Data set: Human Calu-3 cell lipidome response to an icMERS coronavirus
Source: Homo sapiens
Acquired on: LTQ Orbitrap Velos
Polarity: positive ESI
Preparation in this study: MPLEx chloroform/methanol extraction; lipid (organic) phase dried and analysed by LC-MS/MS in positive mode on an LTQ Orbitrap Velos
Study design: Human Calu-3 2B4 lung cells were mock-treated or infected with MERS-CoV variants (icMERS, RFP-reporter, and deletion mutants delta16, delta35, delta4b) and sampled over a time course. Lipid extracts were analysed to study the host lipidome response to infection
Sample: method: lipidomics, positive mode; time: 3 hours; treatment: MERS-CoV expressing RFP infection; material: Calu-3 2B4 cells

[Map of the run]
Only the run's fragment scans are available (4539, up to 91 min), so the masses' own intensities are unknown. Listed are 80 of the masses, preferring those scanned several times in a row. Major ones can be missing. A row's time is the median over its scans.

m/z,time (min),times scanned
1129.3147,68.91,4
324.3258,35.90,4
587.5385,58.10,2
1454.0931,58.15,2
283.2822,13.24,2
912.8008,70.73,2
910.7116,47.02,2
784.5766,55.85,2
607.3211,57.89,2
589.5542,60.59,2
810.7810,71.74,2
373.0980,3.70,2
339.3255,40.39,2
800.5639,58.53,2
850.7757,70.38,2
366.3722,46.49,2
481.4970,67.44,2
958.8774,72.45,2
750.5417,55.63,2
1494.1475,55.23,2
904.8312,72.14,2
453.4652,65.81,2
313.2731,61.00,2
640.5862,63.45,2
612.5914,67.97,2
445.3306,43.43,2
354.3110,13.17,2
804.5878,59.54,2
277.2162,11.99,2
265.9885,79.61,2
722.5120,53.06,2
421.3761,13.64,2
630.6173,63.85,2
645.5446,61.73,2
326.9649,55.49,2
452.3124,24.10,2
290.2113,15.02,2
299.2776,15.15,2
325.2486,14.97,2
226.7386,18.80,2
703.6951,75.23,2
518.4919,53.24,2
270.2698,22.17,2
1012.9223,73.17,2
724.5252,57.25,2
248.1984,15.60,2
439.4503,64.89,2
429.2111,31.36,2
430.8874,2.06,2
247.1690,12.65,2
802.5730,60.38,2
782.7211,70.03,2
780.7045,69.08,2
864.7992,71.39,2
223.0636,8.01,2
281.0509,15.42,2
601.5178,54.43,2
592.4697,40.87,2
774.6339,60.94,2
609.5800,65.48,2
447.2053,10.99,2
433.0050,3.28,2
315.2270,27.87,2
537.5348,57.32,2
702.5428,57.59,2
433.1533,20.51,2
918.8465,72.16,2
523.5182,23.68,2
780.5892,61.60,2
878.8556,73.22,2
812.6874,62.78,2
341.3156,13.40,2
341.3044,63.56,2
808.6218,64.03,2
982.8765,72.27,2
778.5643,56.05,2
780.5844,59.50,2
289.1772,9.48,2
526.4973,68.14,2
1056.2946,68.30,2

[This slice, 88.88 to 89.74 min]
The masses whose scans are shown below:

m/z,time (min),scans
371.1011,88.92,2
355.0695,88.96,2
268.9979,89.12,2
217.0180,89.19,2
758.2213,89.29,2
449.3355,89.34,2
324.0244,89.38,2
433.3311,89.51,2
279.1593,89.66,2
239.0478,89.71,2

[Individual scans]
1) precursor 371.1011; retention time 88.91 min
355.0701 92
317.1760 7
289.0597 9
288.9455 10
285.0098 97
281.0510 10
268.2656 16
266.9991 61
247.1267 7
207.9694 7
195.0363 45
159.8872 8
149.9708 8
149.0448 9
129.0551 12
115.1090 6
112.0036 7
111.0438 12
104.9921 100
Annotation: By mass alone: 129.0551 C6H9O3+, 112.0036 C4H2NO3+, 111.0438 C6H7O2+. No formula scored well. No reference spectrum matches.

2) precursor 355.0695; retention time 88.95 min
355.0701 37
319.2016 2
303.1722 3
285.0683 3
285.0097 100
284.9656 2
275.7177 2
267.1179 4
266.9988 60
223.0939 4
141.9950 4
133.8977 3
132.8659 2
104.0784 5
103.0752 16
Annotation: Likely siloxane background ion.

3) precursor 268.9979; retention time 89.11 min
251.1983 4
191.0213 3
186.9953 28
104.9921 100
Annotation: Reads as salt cluster ion (C6H9O6Na4+).

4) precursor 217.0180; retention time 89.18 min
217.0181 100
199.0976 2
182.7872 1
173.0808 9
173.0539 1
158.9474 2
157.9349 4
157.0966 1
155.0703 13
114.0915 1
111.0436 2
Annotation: No formula scored well. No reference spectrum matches.

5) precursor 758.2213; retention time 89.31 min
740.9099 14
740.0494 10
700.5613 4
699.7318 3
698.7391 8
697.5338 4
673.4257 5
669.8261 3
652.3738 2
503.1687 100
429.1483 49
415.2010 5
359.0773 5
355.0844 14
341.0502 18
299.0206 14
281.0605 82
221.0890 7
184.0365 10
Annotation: Likely siloxane background ion. This scan alone may not settle the call.

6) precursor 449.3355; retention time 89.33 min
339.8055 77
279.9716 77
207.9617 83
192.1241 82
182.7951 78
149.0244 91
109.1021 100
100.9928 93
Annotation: Tentative composition C26H45N2O4+. This scan alone may not settle the call.

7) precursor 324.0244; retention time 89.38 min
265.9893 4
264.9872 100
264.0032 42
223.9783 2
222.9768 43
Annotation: Precursor loses C2H4O2 to 264.0032. Ranked ion formulas (unconfirmed): C8H16KNO8P+ 0.58. The first would be C8H16NO8P as [M+K]+. Assuming C8H16KNO8P+: assigned product ions: 264.9872 C6H11KO7P+, 264.0032 C6H12KNO6P+, 222.9768 C4H9KO6P+. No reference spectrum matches.

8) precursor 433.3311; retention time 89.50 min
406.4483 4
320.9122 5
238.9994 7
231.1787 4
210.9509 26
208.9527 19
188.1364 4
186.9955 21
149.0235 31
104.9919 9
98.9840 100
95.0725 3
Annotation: Tentative composition C27H45O4+. This scan alone may not settle the call. Some main peaks are unassigned, so the spectrum may be mixed.

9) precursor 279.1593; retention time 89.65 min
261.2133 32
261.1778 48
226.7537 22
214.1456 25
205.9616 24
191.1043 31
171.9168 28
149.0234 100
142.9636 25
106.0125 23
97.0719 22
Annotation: Tentative composition C16H23O4+.

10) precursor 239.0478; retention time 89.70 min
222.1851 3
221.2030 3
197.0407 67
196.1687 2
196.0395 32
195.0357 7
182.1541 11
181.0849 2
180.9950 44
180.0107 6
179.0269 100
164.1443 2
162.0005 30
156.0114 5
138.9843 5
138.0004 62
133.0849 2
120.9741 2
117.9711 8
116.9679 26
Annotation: Likely inorganic or metal-containing ion. This scan alone may not settle the call.

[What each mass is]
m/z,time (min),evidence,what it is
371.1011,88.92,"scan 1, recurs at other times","unknown (perhaps background, or a peak's tail)"
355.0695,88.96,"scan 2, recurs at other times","probably a siloxane background ion (perhaps background, or a peak's tail)"
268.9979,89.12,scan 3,probably a salt cluster ion
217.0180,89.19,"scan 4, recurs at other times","unknown (perhaps background, or a peak's tail)"
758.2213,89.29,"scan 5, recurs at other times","probably a siloxane background ion (perhaps background, or a peak's tail)"
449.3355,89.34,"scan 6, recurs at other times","tentatively C26H45N2O4+ (perhaps background, or a peak's tail)"
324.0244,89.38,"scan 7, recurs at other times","unknown (perhaps background, or a peak's tail)"
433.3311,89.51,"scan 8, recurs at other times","tentatively C27H45O4+ (the spectrum may be mixed) (perhaps background, or a peak's tail)"
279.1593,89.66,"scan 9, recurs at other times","tentatively C16H23O4+ (perhaps background, or a peak's tail)"
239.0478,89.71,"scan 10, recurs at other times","probably an inorganic or metal-containing ion (perhaps background, or a peak's tail)"